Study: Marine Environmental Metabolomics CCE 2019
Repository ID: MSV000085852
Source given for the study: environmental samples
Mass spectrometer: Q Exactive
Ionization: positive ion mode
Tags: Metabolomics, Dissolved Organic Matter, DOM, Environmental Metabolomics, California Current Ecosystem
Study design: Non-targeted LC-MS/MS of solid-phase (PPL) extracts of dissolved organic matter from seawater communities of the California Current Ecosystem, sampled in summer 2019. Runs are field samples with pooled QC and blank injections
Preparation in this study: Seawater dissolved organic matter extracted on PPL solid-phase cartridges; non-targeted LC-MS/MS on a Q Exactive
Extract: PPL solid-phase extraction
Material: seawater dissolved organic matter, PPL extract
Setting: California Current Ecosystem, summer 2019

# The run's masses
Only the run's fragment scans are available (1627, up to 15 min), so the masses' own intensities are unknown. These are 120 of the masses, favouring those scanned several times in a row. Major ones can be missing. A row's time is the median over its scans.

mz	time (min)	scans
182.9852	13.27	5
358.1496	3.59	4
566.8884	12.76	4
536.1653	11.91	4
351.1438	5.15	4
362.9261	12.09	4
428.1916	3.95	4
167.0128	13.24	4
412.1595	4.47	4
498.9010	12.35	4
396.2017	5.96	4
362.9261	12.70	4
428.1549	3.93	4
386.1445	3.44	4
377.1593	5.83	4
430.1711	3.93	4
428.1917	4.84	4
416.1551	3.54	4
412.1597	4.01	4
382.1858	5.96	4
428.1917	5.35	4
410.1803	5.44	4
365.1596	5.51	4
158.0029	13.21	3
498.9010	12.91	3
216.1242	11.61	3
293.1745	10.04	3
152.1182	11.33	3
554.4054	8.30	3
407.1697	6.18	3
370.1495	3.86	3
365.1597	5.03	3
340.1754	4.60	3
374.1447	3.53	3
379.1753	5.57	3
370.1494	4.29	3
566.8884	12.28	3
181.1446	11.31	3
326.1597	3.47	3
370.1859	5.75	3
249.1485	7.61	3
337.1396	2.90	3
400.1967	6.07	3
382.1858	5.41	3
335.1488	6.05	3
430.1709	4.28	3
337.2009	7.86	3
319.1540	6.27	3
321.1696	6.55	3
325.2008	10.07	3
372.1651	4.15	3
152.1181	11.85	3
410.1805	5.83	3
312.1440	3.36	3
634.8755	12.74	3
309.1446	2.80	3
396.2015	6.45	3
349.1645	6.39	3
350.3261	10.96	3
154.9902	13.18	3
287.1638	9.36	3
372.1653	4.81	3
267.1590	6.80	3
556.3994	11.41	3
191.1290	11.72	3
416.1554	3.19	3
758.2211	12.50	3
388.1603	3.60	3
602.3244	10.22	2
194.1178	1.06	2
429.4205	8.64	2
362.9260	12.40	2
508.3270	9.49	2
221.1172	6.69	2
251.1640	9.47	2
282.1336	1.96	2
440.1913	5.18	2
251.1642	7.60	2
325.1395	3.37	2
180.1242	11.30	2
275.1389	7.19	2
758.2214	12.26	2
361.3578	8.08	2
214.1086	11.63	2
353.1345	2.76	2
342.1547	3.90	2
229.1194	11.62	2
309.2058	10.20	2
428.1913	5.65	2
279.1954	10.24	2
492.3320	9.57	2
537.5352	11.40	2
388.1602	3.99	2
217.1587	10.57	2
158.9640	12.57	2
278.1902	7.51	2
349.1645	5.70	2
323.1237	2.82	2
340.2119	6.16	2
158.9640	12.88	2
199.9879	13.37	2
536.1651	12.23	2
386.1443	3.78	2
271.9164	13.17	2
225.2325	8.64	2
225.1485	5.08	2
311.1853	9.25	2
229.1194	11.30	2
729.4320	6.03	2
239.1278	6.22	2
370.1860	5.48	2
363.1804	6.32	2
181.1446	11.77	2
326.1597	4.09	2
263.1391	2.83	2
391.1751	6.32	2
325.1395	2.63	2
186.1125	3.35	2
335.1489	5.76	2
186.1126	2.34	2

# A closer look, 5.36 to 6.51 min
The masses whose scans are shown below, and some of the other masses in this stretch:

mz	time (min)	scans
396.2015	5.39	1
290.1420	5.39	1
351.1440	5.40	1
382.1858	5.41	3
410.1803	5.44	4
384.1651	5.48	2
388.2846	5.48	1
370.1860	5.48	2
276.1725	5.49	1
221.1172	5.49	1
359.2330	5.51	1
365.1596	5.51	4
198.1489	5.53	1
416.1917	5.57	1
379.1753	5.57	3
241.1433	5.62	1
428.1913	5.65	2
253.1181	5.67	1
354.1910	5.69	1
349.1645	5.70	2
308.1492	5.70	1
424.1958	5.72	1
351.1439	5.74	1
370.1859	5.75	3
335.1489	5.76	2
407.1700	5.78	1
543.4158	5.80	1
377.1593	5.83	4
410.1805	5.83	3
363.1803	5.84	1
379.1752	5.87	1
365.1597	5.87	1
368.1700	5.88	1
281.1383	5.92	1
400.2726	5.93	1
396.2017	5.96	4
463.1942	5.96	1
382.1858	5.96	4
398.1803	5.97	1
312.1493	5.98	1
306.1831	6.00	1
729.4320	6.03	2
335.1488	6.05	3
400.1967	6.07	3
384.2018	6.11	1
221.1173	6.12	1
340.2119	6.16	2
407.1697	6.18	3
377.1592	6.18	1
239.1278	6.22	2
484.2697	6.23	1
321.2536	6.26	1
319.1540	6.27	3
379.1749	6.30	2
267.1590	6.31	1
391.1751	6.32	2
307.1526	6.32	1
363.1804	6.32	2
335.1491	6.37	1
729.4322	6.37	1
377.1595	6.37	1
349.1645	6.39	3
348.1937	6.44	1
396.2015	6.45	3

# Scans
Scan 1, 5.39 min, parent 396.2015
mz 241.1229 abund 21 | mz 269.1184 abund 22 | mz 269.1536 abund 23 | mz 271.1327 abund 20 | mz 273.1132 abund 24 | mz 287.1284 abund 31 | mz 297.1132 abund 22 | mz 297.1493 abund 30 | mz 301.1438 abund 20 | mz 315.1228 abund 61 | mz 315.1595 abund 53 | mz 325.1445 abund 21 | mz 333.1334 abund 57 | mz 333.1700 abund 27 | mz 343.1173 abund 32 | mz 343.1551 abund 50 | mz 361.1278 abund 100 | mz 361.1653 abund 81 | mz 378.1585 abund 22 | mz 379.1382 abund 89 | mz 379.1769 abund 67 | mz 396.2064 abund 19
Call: Ion C20H30NO7+, likely [M+NH4]+ of C20H26O7; structure open.
Peak formulas, by exact mass:
- 396.2064: precursor
- 379.1769: C20H27O7+ (loss of NH3)
- 361.1653: C20H25O6+ (loss of H2O + NH3)
- 343.1551: C20H23O5+ (loss of 2 H2O + NH3)
- 333.1700: C19H25O5+ (loss of CH5NO2)
- 333.1334: C18H21O6+
- 325.1445: C20H21O4+
- 315.1595: C19H23O4+
- 315.1228: C18H19O5+
- 301.1438: C18H21O4+
- 297.1493: C19H21O3+
- 297.1132: C18H17O4+
- 287.1284: C17H19O4+
- 269.1536: C18H21O2+
- 269.1184: C17H17O3+

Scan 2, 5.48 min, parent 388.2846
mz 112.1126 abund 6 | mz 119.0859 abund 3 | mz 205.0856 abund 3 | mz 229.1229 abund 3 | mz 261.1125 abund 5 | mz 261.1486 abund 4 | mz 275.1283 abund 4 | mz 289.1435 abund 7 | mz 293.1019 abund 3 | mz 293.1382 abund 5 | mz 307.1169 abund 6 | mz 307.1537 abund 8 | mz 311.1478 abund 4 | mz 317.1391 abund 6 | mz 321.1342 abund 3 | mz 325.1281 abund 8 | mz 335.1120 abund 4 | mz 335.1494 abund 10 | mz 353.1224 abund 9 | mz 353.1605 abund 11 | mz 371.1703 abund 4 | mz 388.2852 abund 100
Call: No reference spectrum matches. No formula scored well. By mass alone: 119.0859 C9H11+, 112.1126 C7H14N+.

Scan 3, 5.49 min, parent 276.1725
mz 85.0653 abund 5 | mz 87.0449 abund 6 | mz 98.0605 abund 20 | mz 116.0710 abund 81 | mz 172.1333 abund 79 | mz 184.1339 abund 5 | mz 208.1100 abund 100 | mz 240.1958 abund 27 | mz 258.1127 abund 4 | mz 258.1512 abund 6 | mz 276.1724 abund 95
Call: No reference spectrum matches. No formula scored well. Mass differences fit HCl to 240.1958, C5H8 to 208.1100. By mass alone: 116.0710 C5H10NO2+, 98.0605 C5H8NO+, 87.0449 C4H7O2+, 85.0653 C5H9O+.

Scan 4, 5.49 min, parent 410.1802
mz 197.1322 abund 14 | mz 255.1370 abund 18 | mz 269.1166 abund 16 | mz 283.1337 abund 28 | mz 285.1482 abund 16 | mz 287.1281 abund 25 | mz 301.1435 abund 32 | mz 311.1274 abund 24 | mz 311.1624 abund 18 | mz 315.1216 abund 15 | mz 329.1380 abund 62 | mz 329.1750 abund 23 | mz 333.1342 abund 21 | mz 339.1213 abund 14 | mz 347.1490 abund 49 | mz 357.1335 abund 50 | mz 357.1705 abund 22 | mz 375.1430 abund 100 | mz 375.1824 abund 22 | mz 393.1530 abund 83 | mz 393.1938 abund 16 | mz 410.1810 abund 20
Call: Ion C20H28NO8+, likely [M+NH4]+ of C20H24O8; structure open.

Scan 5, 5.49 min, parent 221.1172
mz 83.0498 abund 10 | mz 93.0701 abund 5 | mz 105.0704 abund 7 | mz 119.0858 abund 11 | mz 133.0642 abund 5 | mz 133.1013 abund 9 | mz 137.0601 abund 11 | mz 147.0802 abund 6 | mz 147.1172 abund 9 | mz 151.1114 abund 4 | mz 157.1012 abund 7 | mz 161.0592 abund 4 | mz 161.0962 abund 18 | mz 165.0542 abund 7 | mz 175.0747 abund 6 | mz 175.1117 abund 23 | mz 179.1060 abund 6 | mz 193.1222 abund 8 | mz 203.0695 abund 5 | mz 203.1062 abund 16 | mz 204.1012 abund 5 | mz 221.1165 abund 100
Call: Ion C13H17O3+, likely [M+H]+ of C13H16O3; structure open.
Peak formulas, by exact mass:
- 221.1165: precursor
- 193.1222: C12H17O2+ (loss of CO)
- 175.1117: C12H15O+ (loss of CH2O2)
- 165.0542: C9H9O3+ (loss of C4H8)
- 161.0962: C11H13O+ (loss of C2H4O2)
- 157.1012: C12H13+ (loss of CH2O2 + H2O)
- 151.1114: C10H15O+ (loss of C3H2O2)
- 147.1172: C11H15+ (loss of C2H2O3)
- 147.0802: C10H11O+ (loss of C3H6O2)
- 137.0601: C8H9O2+ (loss of C5H8O)
- 133.1013: C10H13+ (loss of C3H4O3)
- 119.0858: C9H11+
- 105.0704: C8H9+
- 93.0701: C7H9+
- 83.0498: C5H7O+

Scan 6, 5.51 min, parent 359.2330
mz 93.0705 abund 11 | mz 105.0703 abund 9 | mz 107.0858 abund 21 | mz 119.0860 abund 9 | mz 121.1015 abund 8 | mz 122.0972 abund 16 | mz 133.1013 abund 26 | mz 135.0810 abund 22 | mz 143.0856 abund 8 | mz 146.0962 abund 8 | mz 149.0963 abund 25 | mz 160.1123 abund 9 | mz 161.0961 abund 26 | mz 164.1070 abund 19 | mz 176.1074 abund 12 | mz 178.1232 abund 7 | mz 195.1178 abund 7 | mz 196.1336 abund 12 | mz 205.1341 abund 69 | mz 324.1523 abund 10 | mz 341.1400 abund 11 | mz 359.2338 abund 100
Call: Ion C21H31N2O3+, likely [M+H]+ of C21H30N2O3; structure open.
Peak formulas, by exact mass:
- 359.2338: precursor
- 205.1341: C12H17N2O+
- 196.1336: C11H18NO2+
- 195.1178: C15H15+
- 178.1232: C11H16NO+
- 176.1074: C11H14NO+
- 164.1070: C10H14NO+
- 161.0961: C11H13O+
- 160.1123: C11H14N+
- 149.0963: C10H13O+
- 146.0962: C10H12N+
- 143.0856: C11H11+
- 135.0810: C9H11O+
- 133.1013: C10H13+
- 122.0972: C8H12N+
- 121.1015: C9H13+
- 119.0860: C9H11+
- 107.0858: C8H11+
- 105.0703: C8H9+
- 93.0705: C7H9+

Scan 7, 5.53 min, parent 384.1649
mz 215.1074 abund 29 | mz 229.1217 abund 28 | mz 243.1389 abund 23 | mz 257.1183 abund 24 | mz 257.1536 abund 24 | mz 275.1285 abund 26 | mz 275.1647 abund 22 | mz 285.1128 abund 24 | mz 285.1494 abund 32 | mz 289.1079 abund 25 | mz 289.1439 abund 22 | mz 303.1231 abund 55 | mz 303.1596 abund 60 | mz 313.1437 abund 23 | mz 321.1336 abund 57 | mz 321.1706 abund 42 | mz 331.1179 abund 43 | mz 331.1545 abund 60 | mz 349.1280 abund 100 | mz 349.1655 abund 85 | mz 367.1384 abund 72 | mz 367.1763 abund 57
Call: Ion C18H26NO8+, likely [M+NH4]+ of C18H22O8; structure open.
Peak formulas, by exact mass:
- 331.1179: C18H19O6+ (loss of 2 H2O + NH3)
- 321.1336: C17H21O6+ (loss of CH5NO2)
- 303.1231: C17H19O5+
- 289.1439: C17H21O4+ (loss of CH5NO4)
- 289.1079: C16H17O5+
- 285.1128: C17H17O4+
- 275.1647: C17H23O3+
- 275.1285: C16H19O4+
- 257.1536: C17H21O2+
- 257.1183: C16H17O3+
- 243.1389: C16H19O2+
- 215.1074: C14H15O2+

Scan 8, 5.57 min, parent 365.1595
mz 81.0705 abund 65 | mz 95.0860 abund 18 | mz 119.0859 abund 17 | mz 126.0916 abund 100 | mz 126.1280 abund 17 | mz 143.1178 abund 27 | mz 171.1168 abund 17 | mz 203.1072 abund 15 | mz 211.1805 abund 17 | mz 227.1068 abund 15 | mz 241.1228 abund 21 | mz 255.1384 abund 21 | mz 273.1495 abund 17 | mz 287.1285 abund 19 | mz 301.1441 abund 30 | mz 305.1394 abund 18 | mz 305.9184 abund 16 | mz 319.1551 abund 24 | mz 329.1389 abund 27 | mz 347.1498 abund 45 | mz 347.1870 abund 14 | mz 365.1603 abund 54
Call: Ion C19H25O7+, likely [M+H]+ of C19H24O7; structure open.
Peak formulas, by exact mass:
- 365.1603: precursor
- 347.1498: C19H23O6+ (loss of H2O)
- 329.1389: C19H21O5+ (loss of 2 H2O)
- 319.1551: C18H23O5+ (loss of CH2O2)
- 305.1394: C17H21O5+ (loss of C2H4O2)
- 301.1441: C18H21O4+ (loss of CH2O2 + H2O)
- 287.1285: C17H19O4+ (loss of C2H6O3)
- 273.1495: C17H21O3+ (loss of C2H4O4)
- 255.1384: C17H19O2+
- 241.1228: C16H17O2+
- 227.1068: C15H15O2+
- 203.1072: C13H15O2+
- 171.1168: C13H15+
- 119.0859: C9H11+
- 95.0860: C7H11+
- 81.0705: C6H9+

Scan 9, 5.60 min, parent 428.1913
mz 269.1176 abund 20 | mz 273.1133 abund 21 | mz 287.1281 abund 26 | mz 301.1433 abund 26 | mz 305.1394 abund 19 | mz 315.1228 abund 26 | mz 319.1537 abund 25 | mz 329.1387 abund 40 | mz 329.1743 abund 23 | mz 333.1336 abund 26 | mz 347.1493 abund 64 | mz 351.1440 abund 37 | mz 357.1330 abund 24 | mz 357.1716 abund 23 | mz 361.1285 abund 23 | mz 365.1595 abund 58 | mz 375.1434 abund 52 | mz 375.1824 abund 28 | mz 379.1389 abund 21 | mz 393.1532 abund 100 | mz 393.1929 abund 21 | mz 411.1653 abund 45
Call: Ion C20H30NO9+, likely [M+NH4]+ of C20H26O9; structure open.
Peak formulas, by exact mass:
- 411.1653: C20H27O9+ (loss of NH3)
- 379.1389: C19H23O8+
- 365.1595: C19H25O7+ (loss of CH5NO2)
- 361.1285: C19H21O7+
- 351.1440: C18H23O7+ (loss of C2H7NO2)
- 347.1493: C19H23O6+
- 333.1336: C18H21O6+
- 329.1387: C19H21O5+
- 315.1228: C18H19O5+
- 305.1394: C17H21O5+
- 301.1433: C18H21O4+
- 287.1281: C17H19O4+
- 269.1176: C17H17O3+

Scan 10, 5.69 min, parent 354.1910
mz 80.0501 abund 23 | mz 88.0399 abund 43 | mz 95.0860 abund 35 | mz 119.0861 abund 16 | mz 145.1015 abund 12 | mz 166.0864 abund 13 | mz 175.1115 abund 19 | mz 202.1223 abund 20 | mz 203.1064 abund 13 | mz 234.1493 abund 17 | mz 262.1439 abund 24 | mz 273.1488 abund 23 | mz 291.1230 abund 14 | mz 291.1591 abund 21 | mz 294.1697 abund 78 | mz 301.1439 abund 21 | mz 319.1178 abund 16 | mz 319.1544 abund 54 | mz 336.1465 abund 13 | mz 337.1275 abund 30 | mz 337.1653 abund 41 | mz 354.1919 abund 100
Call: Ion formula C18H28NO6+; adduct and structure open.
Peak formulas, by exact mass:
- 354.1919: precursor
- 337.1653: C18H25O6+ (loss of NH3)
- 319.1544: C18H23O5+ (loss of H2O + NH3)
- 301.1439: C18H21O4+ (loss of 2 H2O + NH3)
- 291.1591: C17H23O4+ (loss of CH5NO2)
- 291.1230: C16H19O5+
- 273.1488: C17H21O3+
- 262.1439: C15H20NO3+ (loss of C3H8O3)
- 234.1493: C14H20NO2+
- 203.1064: C13H15O2+
- 175.1115: C12H15O+
- 166.0864: C9H12NO2+
- 145.1015: C11H13+
- 119.0861: C9H11+
- 95.0860: C7H11+
- 88.0399: C3H6NO2+
- 80.0501: C5H6N+

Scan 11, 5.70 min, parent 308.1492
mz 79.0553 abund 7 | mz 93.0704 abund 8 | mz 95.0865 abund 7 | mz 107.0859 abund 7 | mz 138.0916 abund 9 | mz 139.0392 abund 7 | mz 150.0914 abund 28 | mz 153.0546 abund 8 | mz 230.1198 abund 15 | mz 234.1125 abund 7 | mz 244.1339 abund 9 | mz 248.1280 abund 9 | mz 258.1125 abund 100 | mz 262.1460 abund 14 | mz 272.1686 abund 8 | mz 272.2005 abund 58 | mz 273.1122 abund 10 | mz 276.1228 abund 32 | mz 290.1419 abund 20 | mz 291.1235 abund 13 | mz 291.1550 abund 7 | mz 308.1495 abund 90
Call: Ion C16H22NO5+, likely [M+H]+ of C16H21NO5; structure open.
Peak formulas, by exact mass:
- 308.1495: precursor
- 291.1235: C16H19O5+ (loss of NH3)
- 273.1122: C16H17O4+ (loss of H2O + NH3)
- 258.1125: C15H16NO3+
- 248.1280: C14H18NO3+ (loss of C2H4O2)
- 244.1339: C15H18NO2+ (loss of CH2O2 + H2O)
- 234.1125: C13H16NO3+ (loss of C3H6O2)
- 153.0546: C8H9O3+
- 150.0914: C9H12NO+
- 139.0392: C7H7O3+
- 138.0916: C8H12NO+
- 107.0859: C8H11+
- 95.0865: C7H11+
- 93.0704: C7H9+
- 79.0553: C6H7+

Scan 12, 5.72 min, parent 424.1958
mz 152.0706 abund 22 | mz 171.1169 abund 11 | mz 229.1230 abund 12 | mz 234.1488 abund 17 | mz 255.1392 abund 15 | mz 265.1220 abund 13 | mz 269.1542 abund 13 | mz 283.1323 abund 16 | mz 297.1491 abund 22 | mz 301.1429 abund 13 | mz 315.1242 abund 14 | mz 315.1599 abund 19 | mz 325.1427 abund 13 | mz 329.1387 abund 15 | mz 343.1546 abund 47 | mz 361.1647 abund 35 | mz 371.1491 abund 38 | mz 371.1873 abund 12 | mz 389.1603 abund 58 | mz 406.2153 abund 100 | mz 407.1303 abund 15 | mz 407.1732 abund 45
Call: Ion formula C21H30NO8+; adduct and structure open.
Peak formulas, by exact mass:
- 389.1603: C21H25O7+ (loss of H2O + NH3)
- 371.1491: C21H23O6+ (loss of 2 H2O + NH3)
- 361.1647: C20H25O6+ (loss of CH5NO2)
- 343.1546: C20H23O5+
- 329.1387: C19H21O5+
- 315.1599: C19H23O4+
- 315.1242: C18H19O5+
- 297.1491: C19H21O3+
- 269.1542: C18H21O2+
- 255.1392: C17H19O2+
- 234.1488: C14H20NO2+
- 229.1230: C15H17O2+
- 171.1169: C13H15+
- 152.0706: C8H10NO2+

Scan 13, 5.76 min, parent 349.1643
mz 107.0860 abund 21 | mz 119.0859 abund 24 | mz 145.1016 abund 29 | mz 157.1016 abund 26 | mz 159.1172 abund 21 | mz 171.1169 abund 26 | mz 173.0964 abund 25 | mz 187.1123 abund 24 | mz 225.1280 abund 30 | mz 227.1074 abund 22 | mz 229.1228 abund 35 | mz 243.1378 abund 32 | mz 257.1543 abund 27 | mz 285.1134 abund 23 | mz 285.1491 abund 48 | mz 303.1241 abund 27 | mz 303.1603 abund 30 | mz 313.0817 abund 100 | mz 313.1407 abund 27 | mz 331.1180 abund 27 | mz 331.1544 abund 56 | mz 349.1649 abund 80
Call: Ion C19H25O6+, likely [M+H]+ of C19H24O6; structure open.
Peak formulas, by exact mass:
- 349.1649: precursor
- 331.1544: C19H23O5+ (loss of H2O)
- 303.1603: C18H23O4+ (loss of CH2O2)
- 303.1241: C17H19O5+ (loss of C2H6O)
- 285.1491: C18H21O3+ (loss of CH2O2 + H2O)
- 285.1134: C17H17O4+
- 257.1543: C17H21O2+ (loss of C2H4O4)
- 229.1228: C15H17O2+
- 227.1074: C15H15O2+
- 225.1280: C16H17O+
- 187.1123: C13H15O+
- 173.0964: C12H13O+
- 171.1169: C13H15+
- 159.1172: C12H15+
- 157.1016: C12H13+
- 145.1016: C11H13+
- 119.0859: C9H11+
- 107.0860: C8H11+

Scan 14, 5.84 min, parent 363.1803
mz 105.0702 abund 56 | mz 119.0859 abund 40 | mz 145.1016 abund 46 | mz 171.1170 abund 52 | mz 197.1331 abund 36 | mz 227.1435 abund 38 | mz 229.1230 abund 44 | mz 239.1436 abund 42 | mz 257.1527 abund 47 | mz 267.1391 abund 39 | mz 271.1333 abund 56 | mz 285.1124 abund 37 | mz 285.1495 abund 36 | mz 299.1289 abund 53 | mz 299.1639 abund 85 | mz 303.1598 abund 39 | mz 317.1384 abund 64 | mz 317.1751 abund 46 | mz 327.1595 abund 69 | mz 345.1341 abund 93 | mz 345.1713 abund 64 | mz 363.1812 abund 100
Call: Ion C20H27O6+, likely [M+H]+ of C20H26O6; structure open.
Peak formulas, by exact mass:
- 363.1812: precursor
- 345.1713: C20H25O5+ (loss of H2O)
- 327.1595: C20H23O4+ (loss of 2 H2O)
- 317.1751: C19H25O4+ (loss of CH2O2)
- 317.1384: C18H21O5+ (loss of C2H6O)
- 303.1598: C18H23O4+ (loss of C2H4O2)
- 299.1289: C18H19O4+
- 285.1495: C18H21O3+ (loss of C2H6O3)
- 285.1124: C17H17O4+
- 271.1333: C17H19O3+ (loss of C3H8O3)
- 267.1391: C18H19O2+
- 239.1436: C17H19O+
- 229.1230: C15H17O2+
- 227.1435: C16H19O+
- 197.1331: C15H17+
- 171.1170: C13H15+
- 145.1016: C11H13+
- 119.0859: C9H11+
- 105.0702: C8H9+

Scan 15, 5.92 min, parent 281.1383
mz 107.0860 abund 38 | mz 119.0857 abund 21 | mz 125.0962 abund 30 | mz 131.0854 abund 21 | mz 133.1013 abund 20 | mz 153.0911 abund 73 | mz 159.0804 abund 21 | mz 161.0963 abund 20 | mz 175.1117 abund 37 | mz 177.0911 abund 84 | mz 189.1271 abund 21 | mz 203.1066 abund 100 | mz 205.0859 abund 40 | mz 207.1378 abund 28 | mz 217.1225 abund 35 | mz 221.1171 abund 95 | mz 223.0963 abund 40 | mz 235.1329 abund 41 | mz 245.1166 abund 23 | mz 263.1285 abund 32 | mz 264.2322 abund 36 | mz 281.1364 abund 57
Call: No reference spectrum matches. No formula scored well. Mass differences fit H2O to 263.1285, CH2O2 to 235.1329, C2H4O2 to 221.1171, CH2O2 + H2O to 217.1225. By mass alone: 133.1013 C10H13+, 131.0854 C10H11+, 125.0962 C8H13O+, 119.0857 C9H11+, 107.0860 C8H11+.

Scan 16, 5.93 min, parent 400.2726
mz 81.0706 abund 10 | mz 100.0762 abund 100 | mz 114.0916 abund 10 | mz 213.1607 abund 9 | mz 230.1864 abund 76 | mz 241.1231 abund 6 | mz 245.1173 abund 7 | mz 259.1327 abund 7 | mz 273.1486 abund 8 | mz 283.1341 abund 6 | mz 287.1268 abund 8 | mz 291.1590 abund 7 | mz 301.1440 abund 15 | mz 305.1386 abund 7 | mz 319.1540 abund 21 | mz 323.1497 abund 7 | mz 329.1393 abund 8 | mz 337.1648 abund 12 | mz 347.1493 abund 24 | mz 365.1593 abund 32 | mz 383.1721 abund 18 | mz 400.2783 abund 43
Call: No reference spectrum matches. No formula scored well. By mass alone: 114.0916 C6H12NO+, 100.0762 C5H10NO+, 81.0706 C6H9+.

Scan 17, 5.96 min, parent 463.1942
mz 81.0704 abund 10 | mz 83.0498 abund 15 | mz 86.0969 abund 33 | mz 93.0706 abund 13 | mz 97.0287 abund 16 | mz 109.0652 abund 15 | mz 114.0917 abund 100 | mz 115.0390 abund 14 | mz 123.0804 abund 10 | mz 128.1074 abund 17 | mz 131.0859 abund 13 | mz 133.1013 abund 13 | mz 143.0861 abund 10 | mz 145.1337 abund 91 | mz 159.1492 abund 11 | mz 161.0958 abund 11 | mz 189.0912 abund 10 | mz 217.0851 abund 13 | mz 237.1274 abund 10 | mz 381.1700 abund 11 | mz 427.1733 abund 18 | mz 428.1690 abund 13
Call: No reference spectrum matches. No formula scored well. Mass differences fit 2 H2O to 427.1733. By mass alone: 145.1337 C7H17N2O+, 143.0861 C11H11+, 133.1013 C10H13+, 131.0859 C10H11+, 128.1074 C7H14NO+, 115.0390 C5H7O3+, 114.0917 C6H12NO+, 109.0652 C7H9O+, 97.0287 C5H5O2+, 93.0706 C7H9+, 86.0969 C5H12N+, 83.0498 C5H7O+, 81.0704 C6H9+. Possible markers: 86.0969 (leucine or isoleucine immonium).

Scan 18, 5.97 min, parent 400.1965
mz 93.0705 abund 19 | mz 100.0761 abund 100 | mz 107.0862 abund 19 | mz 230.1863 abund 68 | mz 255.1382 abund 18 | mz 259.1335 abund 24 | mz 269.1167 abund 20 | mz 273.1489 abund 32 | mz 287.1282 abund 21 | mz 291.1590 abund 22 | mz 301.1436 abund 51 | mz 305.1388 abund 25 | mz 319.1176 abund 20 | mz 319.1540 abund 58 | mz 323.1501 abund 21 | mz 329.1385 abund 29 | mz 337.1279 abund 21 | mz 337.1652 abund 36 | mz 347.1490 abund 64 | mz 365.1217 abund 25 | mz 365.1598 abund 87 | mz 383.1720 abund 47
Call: Tentative composition C19H30NO8+.
Peak formulas, by exact mass:
- 383.1720: C19H27O8+ (loss of NH3)
- 365.1598: C19H25O7+ (loss of H2O + NH3)
- 347.1490: C19H23O6+ (loss of 2 H2O + NH3)
- 337.1652: C18H25O6+ (loss of CH5NO2)
- 329.1385: C19H21O5+
- 323.1501: C17H23O6+ (loss of C2H7NO2)
- 319.1540: C18H23O5+
- 319.1176: C17H19O6+
- 305.1388: C17H21O5+
- 301.1436: C18H21O4+
- 291.1590: C17H23O4+
- 287.1282: C17H19O4+
- 273.1489: C17H21O3+
- 259.1335: C16H19O3+
- 255.1382: C17H19O2+
- 107.0862: C8H11+
- 93.0705: C7H9+

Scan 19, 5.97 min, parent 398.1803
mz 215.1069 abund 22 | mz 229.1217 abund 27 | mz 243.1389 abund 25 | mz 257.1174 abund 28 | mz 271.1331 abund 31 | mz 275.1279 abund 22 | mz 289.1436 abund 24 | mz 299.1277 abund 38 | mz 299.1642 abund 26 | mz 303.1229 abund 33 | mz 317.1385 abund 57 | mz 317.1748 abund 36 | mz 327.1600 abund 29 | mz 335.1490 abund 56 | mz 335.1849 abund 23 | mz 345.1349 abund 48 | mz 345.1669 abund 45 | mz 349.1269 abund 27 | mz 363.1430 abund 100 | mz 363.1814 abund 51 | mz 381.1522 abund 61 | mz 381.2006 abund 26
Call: Ion C19H28NO8+, likely [M+NH4]+ of C19H24O8; structure open.
Peak formulas, by exact mass:
- 345.1349: C19H21O6+ (loss of 2 H2O + NH3)
- 335.1490: C18H23O6+ (loss of CH5NO2)
- 317.1385: C18H21O5+
- 303.1229: C17H19O5+
- 299.1277: C18H19O4+
- 289.1436: C17H21O4+
- 275.1279: C16H19O4+
- 271.1331: C17H19O3+
- 257.1174: C16H17O3+
- 243.1389: C16H19O2+
- 215.1069: C14H15O2+

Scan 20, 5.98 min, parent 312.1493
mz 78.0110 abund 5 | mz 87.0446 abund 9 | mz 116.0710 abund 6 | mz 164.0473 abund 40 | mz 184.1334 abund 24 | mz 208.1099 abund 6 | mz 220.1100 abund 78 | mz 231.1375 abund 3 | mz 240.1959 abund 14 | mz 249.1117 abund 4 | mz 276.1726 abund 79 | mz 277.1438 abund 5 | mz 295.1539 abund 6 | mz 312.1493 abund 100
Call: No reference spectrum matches. No formula scored well. Mass differences fit HCl to 276.1726. By mass alone: 116.0710 C5H10NO2+, 87.0446 C4H7O2+.

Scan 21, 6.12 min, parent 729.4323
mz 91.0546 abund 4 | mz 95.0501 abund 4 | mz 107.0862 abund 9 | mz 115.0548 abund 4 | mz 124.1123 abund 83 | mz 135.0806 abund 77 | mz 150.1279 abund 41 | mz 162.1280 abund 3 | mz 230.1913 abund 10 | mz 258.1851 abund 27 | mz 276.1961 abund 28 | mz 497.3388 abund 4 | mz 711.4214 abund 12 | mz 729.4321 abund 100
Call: Tentative composition C40H61N2O10+.
Peak formulas, by exact mass:
- 729.4321: precursor
- 711.4214: C40H59N2O9+ (loss of H2O)
- 497.3388: C30H45N2O4+
- 276.1961: C17H26NO2+
- 230.1913: C16H24N+
- 162.1280: C11H16N+
- 150.1279: C10H16N+
- 135.0806: C9H11O+
- 124.1123: C8H14N+
- 115.0548: C9H7+
- 107.0862: C8H11+
- 95.0501: C6H7O+
- 91.0546: C7H7+

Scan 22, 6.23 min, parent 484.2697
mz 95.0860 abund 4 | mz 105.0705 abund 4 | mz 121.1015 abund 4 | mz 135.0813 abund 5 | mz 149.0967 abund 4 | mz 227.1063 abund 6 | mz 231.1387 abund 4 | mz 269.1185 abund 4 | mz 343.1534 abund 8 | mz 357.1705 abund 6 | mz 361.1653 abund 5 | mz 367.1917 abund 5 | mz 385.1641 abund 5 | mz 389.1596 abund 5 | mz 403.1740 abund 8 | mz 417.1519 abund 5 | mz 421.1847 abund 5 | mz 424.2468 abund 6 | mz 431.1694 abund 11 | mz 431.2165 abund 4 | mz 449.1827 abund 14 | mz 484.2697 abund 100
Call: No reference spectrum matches. No formula scored well. By mass alone: 149.0967 C10H13O+, 135.0813 C9H11O+, 121.1015 C9H13+, 105.0705 C8H9+, 95.0860 C7H11+.

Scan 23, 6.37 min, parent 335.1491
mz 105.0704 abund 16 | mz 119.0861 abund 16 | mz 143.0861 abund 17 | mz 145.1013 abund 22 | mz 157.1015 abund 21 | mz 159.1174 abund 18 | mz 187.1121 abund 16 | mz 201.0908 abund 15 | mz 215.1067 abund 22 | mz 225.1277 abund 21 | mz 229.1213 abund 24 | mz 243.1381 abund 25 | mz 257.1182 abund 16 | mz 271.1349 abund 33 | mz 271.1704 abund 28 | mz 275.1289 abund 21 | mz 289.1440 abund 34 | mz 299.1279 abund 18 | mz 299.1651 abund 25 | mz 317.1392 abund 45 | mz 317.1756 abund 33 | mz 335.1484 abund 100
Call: Ion C18H23O6+, likely [M+H]+ of C18H22O6; structure open.
Peak formulas, by exact mass:
- 335.1484: precursor
- 317.1392: C18H21O5+ (loss of H2O)
- 299.1279: C18H19O4+ (loss of 2 H2O)
- 289.1440: C17H21O4+ (loss of CH2O2)
- 275.1289: C16H19O4+ (loss of C2H4O2)
- 271.1349: C17H19O3+ (loss of CH2O2 + H2O)
- 257.1182: C16H17O3+ (loss of C2H6O3)
- 243.1381: C16H19O2+ (loss of C2H4O4)
- 225.1277: C16H17O+
- 215.1067: C14H15O2+
- 201.0908: C13H13O2+
- 187.1121: C13H15O+
- 159.1174: C12H15+
- 157.1015: C12H13+
- 145.1013: C11H13+
- 143.0861: C11H11+
- 119.0861: C9H11+
- 105.0704: C8H9+

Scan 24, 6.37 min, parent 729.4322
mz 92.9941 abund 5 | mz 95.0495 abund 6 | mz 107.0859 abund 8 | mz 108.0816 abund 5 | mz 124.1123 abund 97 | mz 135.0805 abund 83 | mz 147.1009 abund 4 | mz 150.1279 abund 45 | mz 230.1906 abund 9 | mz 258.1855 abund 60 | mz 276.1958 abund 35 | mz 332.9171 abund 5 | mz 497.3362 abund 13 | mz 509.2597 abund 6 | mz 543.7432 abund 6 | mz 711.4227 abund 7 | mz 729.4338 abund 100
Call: Tentative composition C40H61N2O10+.
Peak formulas, by exact mass:
- 729.4338: precursor
- 711.4227: C40H59N2O9+ (loss of H2O)
- 497.3362: C27H47NO7+•
- 276.1958: C17H26NO2+
- 258.1855: C17H24NO+
- 230.1906: C16H24N+
- 150.1279: C10H16N+
- 135.0805: C9H11O+
- 124.1123: C8H14N+
- 108.0816: C7H10N+
- 107.0859: C8H11+
- 95.0495: C6H7O+

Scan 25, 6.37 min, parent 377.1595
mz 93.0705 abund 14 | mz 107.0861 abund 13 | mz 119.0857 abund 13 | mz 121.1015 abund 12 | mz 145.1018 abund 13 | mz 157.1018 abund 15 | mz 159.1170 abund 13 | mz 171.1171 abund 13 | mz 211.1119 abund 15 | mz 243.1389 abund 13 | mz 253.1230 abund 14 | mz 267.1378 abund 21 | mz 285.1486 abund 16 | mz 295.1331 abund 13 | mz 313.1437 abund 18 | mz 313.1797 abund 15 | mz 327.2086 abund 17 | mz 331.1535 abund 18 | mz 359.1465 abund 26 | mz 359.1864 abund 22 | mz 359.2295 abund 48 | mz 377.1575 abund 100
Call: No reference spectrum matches. No formula scored well. Mass differences fit CH2O2 + H2O to 313.1437. By mass alone: 171.1171 C13H15+, 159.1170 C12H15+, 157.1018 C12H13+, 145.1018 C11H13+, 121.1015 C9H13+, 119.0857 C9H11+, 107.0861 C8H11+, 93.0705 C7H9+.

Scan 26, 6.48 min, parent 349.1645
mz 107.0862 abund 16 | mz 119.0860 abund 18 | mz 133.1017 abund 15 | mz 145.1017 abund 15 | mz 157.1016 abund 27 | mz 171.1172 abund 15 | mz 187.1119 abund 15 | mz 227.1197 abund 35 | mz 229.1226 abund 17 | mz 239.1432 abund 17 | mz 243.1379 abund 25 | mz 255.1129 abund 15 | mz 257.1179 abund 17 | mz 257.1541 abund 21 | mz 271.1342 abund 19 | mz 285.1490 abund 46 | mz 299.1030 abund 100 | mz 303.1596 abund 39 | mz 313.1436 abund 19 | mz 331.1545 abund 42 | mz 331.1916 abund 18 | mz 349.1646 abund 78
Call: Ion formula C19H25O6+; adduct and structure open.
Peak formulas, by exact mass:
- 349.1646: precursor
- 331.1545: C19H23O5+ (loss of H2O)
- 313.1436: C19H21O4+ (loss of 2 H2O)
- 303.1596: C18H23O4+ (loss of CH2O2)
- 285.1490: C18H21O3+ (loss of CH2O2 + H2O)
- 271.1342: C17H19O3+ (loss of C2H6O3)
- 257.1541: C17H21O2+ (loss of C2H4O4)
- 257.1179: C16H17O3+ (loss of C3H8O3)
- 243.1379: C16H19O2+
- 239.1432: C17H19O+
- 229.1226: C15H17O2+
- 187.1119: C13H15O+
- 171.1172: C13H15+
- 157.1016: C12H13+
- 145.1017: C11H13+
- 133.1017: C10H13+
- 119.0860: C9H11+
- 107.0862: C8H11+

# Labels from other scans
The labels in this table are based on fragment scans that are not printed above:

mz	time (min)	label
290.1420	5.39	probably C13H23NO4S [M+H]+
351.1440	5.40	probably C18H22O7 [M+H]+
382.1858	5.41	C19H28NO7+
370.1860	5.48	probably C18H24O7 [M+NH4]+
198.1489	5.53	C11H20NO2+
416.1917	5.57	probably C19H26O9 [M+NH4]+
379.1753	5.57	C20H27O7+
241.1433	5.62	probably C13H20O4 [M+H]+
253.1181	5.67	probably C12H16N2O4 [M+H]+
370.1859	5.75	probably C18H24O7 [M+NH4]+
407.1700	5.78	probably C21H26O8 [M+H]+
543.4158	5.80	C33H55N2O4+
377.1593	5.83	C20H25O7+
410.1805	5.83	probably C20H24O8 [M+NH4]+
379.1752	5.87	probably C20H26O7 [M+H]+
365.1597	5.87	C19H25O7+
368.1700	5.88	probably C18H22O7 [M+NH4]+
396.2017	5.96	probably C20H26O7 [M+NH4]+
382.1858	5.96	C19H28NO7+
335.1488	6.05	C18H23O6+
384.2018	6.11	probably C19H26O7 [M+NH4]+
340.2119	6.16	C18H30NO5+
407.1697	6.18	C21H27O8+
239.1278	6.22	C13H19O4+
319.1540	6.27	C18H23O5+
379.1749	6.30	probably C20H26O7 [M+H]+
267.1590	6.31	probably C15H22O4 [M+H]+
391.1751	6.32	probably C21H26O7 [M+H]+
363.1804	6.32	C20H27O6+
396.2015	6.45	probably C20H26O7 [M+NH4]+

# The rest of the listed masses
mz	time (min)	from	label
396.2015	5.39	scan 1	probably C20H26O7 [M+NH4]+
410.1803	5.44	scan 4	probably C20H24O8 [M+NH4]+
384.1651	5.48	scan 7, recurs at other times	probably C18H22O8 [M+NH4]+ (perhaps background, or a peak's tail)
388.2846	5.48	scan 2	no label
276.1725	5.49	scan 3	no label
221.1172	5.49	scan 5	probably C13H16O3 [M+H]+
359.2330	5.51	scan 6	probably C21H30N2O3 [M+H]+
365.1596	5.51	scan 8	probably C19H24O7 [M+H]+
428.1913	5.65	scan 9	probably C20H26O9 [M+NH4]+
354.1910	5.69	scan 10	C18H28NO6+
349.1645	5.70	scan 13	probably C19H24O6 [M+H]+
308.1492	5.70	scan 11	probably C16H21NO5 [M+H]+
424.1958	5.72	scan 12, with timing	probably [M+NH4]+ of the molecule that gives 407.1700 (C21H26O8)
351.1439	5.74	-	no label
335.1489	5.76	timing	probably [M+H-H2O]+ of the molecule that gives 370.1859 (C18H24O7)
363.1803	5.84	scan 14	probably C20H26O6 [M+H]+
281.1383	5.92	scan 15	no label
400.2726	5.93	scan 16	no label
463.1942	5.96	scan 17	no label
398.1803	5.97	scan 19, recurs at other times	probably C19H24O8 [M+NH4]+ (perhaps background, or a peak's tail)
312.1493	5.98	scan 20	no label
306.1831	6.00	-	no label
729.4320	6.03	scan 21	tentatively C40H61N2O10+
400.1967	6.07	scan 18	tentatively C19H30NO8+
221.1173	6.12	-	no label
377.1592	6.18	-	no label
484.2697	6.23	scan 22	no label
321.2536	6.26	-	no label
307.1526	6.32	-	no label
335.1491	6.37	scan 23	probably C18H22O6 [M+H]+
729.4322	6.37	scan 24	tentatively C40H61N2O10+
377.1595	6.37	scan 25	no label
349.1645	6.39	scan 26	C19H25O6+
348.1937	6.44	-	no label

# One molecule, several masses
- At 5.75 min, 2 masses probably come from one molecule, C18H24O7: 370.1859 [M+NH4]+ and 335.1489 [M+H-H2O]+.
- At 5.78 min, 2 masses probably come from one molecule, C21H26O8: 407.1700 [M+H]+ and 424.1958 [M+NH4]+.